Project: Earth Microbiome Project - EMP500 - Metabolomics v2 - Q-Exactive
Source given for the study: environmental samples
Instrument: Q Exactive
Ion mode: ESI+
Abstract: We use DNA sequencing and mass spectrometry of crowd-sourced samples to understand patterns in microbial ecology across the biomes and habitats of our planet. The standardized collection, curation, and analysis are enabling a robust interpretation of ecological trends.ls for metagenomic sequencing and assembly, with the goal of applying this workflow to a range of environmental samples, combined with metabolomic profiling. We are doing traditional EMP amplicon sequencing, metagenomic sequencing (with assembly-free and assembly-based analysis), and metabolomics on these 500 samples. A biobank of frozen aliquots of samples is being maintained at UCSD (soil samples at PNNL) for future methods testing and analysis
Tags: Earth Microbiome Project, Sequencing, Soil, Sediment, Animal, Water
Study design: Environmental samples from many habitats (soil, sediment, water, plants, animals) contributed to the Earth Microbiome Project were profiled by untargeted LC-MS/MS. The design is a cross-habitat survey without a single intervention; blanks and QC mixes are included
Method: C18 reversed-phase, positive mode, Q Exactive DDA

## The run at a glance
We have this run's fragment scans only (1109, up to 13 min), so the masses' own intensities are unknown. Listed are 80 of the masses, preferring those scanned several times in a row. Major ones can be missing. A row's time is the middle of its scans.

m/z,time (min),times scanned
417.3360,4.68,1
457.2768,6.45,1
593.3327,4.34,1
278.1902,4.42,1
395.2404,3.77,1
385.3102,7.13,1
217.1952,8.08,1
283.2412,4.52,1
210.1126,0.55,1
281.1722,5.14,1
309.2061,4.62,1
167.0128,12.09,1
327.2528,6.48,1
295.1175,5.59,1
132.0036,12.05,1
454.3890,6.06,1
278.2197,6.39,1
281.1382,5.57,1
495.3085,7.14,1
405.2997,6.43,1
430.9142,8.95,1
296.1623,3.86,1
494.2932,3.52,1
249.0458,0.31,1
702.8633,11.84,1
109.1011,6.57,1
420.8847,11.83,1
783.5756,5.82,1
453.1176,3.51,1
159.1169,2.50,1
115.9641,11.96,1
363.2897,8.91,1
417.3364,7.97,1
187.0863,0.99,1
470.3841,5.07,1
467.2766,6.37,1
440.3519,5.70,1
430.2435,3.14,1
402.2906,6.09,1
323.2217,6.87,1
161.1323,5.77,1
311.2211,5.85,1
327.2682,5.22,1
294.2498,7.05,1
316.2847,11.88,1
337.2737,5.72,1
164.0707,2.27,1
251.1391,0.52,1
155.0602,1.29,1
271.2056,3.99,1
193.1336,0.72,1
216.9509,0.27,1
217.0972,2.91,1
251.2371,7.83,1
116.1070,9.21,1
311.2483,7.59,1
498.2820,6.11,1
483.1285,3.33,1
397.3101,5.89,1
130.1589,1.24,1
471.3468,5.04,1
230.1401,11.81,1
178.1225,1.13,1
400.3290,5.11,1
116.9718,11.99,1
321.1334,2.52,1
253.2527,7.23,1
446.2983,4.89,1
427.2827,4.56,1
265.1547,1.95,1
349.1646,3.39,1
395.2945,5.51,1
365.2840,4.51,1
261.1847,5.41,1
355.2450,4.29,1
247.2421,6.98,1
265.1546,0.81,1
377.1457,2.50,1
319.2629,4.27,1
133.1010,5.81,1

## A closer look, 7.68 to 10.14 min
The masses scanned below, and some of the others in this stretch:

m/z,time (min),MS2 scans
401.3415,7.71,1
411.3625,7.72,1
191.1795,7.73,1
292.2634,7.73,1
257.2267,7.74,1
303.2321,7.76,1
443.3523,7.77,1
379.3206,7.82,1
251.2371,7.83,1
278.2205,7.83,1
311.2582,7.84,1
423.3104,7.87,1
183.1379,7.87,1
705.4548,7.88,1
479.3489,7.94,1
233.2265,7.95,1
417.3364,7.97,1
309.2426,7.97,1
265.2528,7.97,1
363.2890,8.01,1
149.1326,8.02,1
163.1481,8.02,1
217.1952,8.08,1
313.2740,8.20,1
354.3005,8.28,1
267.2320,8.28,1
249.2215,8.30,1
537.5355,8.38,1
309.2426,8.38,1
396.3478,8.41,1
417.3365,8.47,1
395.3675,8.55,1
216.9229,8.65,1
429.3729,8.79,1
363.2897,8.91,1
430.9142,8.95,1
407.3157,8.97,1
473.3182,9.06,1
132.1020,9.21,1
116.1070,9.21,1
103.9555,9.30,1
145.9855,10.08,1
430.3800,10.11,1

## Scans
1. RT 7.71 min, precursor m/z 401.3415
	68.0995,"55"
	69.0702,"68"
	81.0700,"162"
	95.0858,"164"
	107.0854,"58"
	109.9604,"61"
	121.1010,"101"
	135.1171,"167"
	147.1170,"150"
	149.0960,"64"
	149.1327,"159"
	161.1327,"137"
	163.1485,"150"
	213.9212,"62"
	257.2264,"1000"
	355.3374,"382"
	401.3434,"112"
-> Ion C27H45O2+, likely [M+H]+ of C27H44O2; structure open. Class: Steroids and steroid derivatives.
Fragment ions: 401.3434: precursor | 257.2264: C19H29+ | 163.1485: C12H19+ | 161.1327: C12H17+ | 149.1327: C11H17+ | 149.0960: C10H13O+ | 147.1170: C11H15+ | 135.1171: C10H15+ | 107.0854: C8H11+ | 95.0858: C7H11+ | 81.0700: C6H9+ | 69.0702: C5H9+
Ranked candidates for C27H44O2 [M+H]+: CC(C=O)CCC1OC2CC3C4CCC5CCCCC5(C)C4CCC3(C)C2C1C (0.17) | Sapogenins, CC1CCC2(OC1)OC1CC3C4CCC5CCCCC5(C)C4CCC3(C)C1C2C (0.14) | CC(C)CCCC1C(=O)OC2CC3C4CCC5CCCCC5(C)C4CCC3(C)C21 (in silico) (0.05) | CC(CO)CCC=C1CC2C(CC3C4CCC5CCCCC5(C)C4CCC23C)O1 (0.04) | not listed (0.60)

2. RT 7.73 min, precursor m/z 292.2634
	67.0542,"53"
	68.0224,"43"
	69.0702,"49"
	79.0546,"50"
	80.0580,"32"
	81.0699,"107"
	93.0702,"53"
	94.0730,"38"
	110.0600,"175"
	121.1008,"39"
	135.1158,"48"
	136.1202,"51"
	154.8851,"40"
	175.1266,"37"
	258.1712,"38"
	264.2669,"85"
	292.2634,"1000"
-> Ion C19H34NO+, likely [M+H]+ of C19H33NO; structure open.
Fragment ions: 292.2634: precursor | 135.1158: C10H15+ | 110.0600: C6H8NO+ | 93.0702: C7H9+ | 81.0699: C6H9+ | 79.0546: C6H7+ | 69.0702: C5H9+ | 67.0542: C5H7+

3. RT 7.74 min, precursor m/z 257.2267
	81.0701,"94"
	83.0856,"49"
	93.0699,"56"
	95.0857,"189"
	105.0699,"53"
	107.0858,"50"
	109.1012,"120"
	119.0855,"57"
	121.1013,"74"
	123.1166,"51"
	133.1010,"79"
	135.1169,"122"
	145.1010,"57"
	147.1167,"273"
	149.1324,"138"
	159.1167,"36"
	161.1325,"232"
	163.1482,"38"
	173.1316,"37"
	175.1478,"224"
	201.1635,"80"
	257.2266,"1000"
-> Ion formula C19H29+; adduct and structure open. Class: Steroids and steroid derivatives.
Fragment ions: 257.2266: precursor | 201.1635: C15H21+ (loss of C4H8) | 175.1478: C13H19+ (loss of C6H10) | 173.1316: C13H17+ (loss of C6H12) | 163.1482: C12H19+ (loss of C7H10) | 161.1325: C12H17+ (loss of C7H12) | 159.1167: C12H15+ (loss of C7H14) | 149.1324: C11H17+ | 147.1167: C11H15+ | 145.1010: C11H13+ | 135.1169: C10H15+ | 133.1010: C10H13+ | 123.1166: C9H15+ | 119.0855: C9H11+ | 109.1012: C8H13+ | 107.0858: C8H11+ | 105.0699: C8H9+ | 95.0857: C7H11+ | 93.0699: C7H9+ | 83.0856: C6H11+ | 81.0701: C6H9+

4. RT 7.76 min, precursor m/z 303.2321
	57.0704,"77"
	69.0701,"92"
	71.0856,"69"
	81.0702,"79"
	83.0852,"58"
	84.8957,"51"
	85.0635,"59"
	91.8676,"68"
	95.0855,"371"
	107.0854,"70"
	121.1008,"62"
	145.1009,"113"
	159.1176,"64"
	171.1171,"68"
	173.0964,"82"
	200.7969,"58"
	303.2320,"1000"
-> Ion formula C20H31O2+; adduct and structure open.
Fragment ions: 303.2320: precursor | 173.0964: C12H13O+ | 171.1171: C13H15+ | 159.1176: C12H15+ | 145.1009: C11H13+ | 107.0854: C8H11+ | 95.0855: C7H11+ | 83.0852: C6H11+ | 81.0702: C6H9+ | 71.0856: C5H11+ | 69.0701: C5H9+ | 57.0704: C4H9+

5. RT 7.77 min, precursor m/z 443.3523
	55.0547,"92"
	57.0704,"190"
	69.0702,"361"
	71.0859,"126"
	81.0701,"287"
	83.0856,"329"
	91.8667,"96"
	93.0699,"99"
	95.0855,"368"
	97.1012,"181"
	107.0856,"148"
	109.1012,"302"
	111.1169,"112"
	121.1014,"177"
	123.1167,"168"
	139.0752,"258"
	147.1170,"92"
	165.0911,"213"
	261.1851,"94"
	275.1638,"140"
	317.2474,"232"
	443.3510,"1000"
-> Ion formula C29H47O3+; adduct and structure open.
Fragment ions: 443.3510: precursor | 317.2474: C21H33O2+ | 275.1638: C17H23O3+ | 261.1851: C17H25O2+ | 165.0911: C10H13O2+ | 147.1170: C11H15+ | 139.0752: C8H11O2+ | 123.1167: C9H15+ | 111.1169: C8H15+ | 109.1012: C8H13+ | 107.0856: C8H11+ | 97.1012: C7H13+ | 95.0855: C7H11+ | 93.0699: C7H9+ | 83.0856: C6H11+ | 81.0701: C6H9+ | 71.0859: C5H11+ | 69.0702: C5H9+ | 57.0704: C4H9+ | 55.0547: C4H7+

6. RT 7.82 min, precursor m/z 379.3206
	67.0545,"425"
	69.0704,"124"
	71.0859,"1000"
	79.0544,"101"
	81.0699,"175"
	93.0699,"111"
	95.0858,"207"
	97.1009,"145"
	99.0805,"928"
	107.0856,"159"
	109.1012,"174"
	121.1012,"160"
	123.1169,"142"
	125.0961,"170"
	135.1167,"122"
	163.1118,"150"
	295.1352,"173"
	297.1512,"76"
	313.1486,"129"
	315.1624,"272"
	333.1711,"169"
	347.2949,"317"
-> Ion formula C24H43O3+; adduct and structure open.
Fragment ions: 347.2949: C23H39O2+ (loss of CH4O) | 163.1118: C11H15O+ | 135.1167: C10H15+ | 125.0961: C8H13O+ | 123.1169: C9H15+ | 109.1012: C8H13+ | 107.0856: C8H11+ | 99.0805: C6H11O+ | 97.1009: C7H13+ | 95.0858: C7H11+ | 93.0699: C7H9+ | 81.0699: C6H9+ | 79.0544: C6H7+ | 71.0859: C5H11+ | 69.0704: C5H9+ | 67.0545: C5H7+

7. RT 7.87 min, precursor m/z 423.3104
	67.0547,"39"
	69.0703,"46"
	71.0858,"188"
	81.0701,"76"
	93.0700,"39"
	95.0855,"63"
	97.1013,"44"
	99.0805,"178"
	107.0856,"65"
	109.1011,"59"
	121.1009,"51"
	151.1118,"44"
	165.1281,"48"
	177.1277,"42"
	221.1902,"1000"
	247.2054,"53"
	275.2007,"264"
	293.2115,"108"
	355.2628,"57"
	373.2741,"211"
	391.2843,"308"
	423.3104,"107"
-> Best ion formula, uncertain: C25H43O5+.
Fragment ions: 423.3104: precursor | 391.2843: C24H39O4+ (loss of CH4O) | 373.2741: C24H37O3+ | 355.2628: C24H35O2+ | 293.2115: C18H29O3+ | 275.2007: C18H27O2+ | 247.2054: C17H27O+ | 221.1902: C15H25O+ | 177.1277: C12H17O+ | 165.1281: C11H17O+ | 151.1118: C10H15O+ | 109.1011: C8H13+ | 107.0856: C8H11+ | 99.0805: C6H11O+ | 97.1013: C7H13+ | 95.0855: C7H11+ | 81.0701: C6H9+ | 71.0858: C5H11+ | 69.0703: C5H9+

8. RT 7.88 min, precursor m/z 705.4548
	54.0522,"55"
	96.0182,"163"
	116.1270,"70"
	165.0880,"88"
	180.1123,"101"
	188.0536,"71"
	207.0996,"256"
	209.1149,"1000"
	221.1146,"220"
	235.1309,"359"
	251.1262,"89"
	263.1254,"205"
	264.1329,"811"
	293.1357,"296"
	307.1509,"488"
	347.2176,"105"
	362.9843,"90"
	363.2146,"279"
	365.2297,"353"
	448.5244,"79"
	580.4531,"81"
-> Not annotated.

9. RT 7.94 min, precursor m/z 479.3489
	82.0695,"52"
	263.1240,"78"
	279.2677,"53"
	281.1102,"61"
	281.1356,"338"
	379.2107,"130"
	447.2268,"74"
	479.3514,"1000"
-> Best ion formula, uncertain: C30H48NaO3+. This scan alone may not settle the call.

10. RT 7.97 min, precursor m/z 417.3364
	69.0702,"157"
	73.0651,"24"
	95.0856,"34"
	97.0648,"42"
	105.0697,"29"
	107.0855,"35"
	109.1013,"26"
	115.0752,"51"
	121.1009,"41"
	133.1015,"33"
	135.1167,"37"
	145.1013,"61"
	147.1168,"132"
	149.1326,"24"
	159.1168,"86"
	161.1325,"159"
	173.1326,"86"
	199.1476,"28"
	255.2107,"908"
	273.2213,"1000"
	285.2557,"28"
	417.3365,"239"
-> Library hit: Tigogenin; C27H44O3; [M+H]+; CC1CCC2(OC1)OC1CC3C4CCC5CC(O)CCC5(C)C4CCC3(C)C1C2C. (Prenol lipids).
Fragment ions: 417.3365: precursor | 273.2213: C19H29O+ | 255.2107: C19H27+ | 173.1326: C13H17+ | 161.1325: C12H17+ | 159.1168: C12H15+ | 147.1168: C11H15+ | 145.1013: C11H13+ | 135.1167: C10H15+ | 133.1015: C10H13+ | 115.0752: C6H11O2+ | 109.1013: C8H13+ | 105.0697: C8H9+ | 97.0648: C6H9O+ | 95.0856: C7H11+ | 69.0702: C5H9+

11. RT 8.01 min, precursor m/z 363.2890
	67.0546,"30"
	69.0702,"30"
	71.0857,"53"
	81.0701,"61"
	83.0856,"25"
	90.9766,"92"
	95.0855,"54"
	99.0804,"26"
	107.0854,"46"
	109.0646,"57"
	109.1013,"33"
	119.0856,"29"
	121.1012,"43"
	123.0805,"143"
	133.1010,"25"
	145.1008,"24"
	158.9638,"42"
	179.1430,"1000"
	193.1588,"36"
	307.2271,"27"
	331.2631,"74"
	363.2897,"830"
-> Ion formula C23H39O3+; adduct and structure open. Class: Fatty Acyls.
Fragment ions: 363.2897: precursor | 331.2631: C22H35O2+ (loss of CH4O) | 179.1430: C12H19O+ | 123.0805: C8H11O+ | 109.0646: C7H9O+ | 107.0854: C8H11+ | 95.0855: C7H11+ | 81.0701: C6H9+ | 71.0857: C5H11+

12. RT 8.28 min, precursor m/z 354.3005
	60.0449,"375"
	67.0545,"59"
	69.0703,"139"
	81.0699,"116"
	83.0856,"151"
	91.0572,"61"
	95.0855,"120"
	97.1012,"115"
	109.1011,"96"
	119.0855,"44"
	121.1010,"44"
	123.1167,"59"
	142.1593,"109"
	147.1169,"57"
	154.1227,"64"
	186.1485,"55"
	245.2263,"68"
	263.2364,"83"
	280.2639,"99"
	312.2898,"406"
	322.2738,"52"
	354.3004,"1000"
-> Ion formula C21H40NO3+; adduct and structure open. Class: Fatty Acyls.
Fragment ions: 354.3004: precursor | 322.2738: C20H36NO2+ (loss of CH4O) | 312.2898: C19H38NO2+ (loss of C2H2O) | 280.2639: C18H34NO+ (loss of C3H6O2) | 263.2364: C18H31O+ (loss of C3H9NO2) | 245.2263: C18H29+ | 186.1485: C10H20NO2+ | 154.1227: C9H16NO+ | 147.1169: C11H15+ | 142.1593: C9H20N+ | 123.1167: C9H15+ | 119.0855: C9H11+ | 109.1011: C8H13+ | 97.1012: C7H13+ | 95.0855: C7H11+ | 83.0856: C6H11+ | 81.0699: C6H9+ | 69.0703: C5H9+ | 67.0545: C5H7+ | 60.0449: C2H6NO+

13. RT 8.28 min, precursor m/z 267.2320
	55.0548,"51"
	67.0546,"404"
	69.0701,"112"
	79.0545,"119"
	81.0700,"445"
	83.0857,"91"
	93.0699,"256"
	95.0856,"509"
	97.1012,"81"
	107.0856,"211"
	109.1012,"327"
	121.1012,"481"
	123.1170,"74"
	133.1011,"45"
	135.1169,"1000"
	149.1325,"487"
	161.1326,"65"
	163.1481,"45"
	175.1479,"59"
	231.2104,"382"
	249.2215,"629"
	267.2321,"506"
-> Ion formula C17H31O2+; adduct and structure open.
Fragment ions: 267.2321: precursor | 249.2215: C17H29O+ (loss of H2O) | 231.2104: C17H27+ (loss of 2 H2O) | 163.1481: C12H19+ | 149.1325: C11H17+ | 135.1169: C10H15+ | 133.1011: C10H13+ | 123.1170: C9H15+ | 109.1012: C8H13+ | 107.0856: C8H11+ | 97.1012: C7H13+ | 95.0856: C7H11+ | 93.0699: C7H9+ | 83.0857: C6H11+ | 81.0700: C6H9+ | 79.0545: C6H7+ | 69.0701: C5H9+ | 67.0546: C5H7+ | 55.0548: C4H7+

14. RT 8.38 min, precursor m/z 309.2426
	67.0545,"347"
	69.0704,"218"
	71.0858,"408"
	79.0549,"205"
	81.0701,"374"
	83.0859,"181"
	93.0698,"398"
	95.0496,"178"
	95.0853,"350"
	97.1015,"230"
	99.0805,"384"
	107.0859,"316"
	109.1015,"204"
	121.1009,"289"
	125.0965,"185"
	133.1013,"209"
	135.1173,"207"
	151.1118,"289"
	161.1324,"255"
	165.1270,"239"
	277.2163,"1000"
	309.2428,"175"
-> A weak lead: FA 18:3;O methyl ester, C19H32O3, [M+H]+.
Fragment ions: 309.2428: precursor | 277.2163: C18H29O2+ (loss of CH4O) | 165.1270: C11H17O+ | 161.1324: C12H17+ | 151.1118: C10H15O+ | 135.1173: C10H15+ | 133.1013: C10H13+ | 125.0965: C8H13O+ | 109.1015: C8H13+ | 107.0859: C8H11+ | 99.0805: C6H11O+ | 97.1015: C7H13+ | 95.0853: C7H11+ | 95.0496: C6H7O+ | 93.0698: C7H9+ | 83.0859: C6H11+ | 81.0701: C6H9+ | 79.0549: C6H7+ | 71.0858: C5H11+ | 69.0704: C5H9+ | 67.0545: C5H7+

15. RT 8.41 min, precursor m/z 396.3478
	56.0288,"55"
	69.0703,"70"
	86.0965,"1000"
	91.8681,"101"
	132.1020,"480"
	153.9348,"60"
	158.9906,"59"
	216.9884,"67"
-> Ion C24H46NO3+, likely [M+H]+ of C24H45NO3; structure open. Class: Carboxylic acids and derivatives.
Fragment ions: 132.1020: C6H14NO2+ | 86.0965: C5H12N+ | 69.0703: C5H9+

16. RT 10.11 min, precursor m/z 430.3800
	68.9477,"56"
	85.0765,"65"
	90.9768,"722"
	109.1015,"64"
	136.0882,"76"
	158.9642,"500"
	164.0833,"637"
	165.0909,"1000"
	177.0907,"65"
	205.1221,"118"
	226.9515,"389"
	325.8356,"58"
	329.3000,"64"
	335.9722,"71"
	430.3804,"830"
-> Low-mass fragments fit 109.1015 C8H13+, 85.0765 C4H9N2+.

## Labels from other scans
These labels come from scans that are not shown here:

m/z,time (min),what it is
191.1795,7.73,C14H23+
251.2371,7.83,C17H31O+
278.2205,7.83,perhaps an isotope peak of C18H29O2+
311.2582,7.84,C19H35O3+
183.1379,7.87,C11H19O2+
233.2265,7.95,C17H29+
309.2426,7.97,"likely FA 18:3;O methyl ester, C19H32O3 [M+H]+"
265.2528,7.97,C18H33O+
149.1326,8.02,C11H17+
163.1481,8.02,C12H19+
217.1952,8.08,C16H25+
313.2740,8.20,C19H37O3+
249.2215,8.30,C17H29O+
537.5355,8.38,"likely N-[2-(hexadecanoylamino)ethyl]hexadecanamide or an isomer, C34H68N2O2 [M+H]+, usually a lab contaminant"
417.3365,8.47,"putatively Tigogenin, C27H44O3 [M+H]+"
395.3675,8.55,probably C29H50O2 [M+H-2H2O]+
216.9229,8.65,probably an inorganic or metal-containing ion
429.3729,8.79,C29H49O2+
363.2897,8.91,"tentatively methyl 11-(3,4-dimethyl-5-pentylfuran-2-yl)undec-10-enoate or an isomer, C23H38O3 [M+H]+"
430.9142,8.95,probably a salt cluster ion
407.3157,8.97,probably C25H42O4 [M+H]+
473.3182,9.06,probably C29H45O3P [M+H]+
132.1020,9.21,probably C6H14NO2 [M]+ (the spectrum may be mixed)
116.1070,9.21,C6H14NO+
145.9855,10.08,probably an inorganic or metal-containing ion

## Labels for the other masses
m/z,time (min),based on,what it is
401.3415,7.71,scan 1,probably C27H44O2 [M+H]+
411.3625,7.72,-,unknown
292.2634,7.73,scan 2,probably C19H33NO [M+H]+
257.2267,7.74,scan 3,C19H29+
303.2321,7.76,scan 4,C20H31O2+
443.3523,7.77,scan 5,C29H47O3+
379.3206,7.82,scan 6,C24H43O3+
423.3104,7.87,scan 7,tentatively C25H43O5+
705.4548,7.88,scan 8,unknown
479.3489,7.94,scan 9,tentatively C30H48NaO3+
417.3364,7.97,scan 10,"putatively Tigogenin, C27H44O3 [M+H]+"
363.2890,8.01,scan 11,C23H39O3+
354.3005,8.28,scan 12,C21H40NO3+
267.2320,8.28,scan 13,C17H31O2+
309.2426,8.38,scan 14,"tentatively FA 18:3;O methyl ester, C19H32O3 [M+H]+"
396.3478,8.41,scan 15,probably C24H45NO3 [M+H]+
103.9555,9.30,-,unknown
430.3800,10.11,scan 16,unknown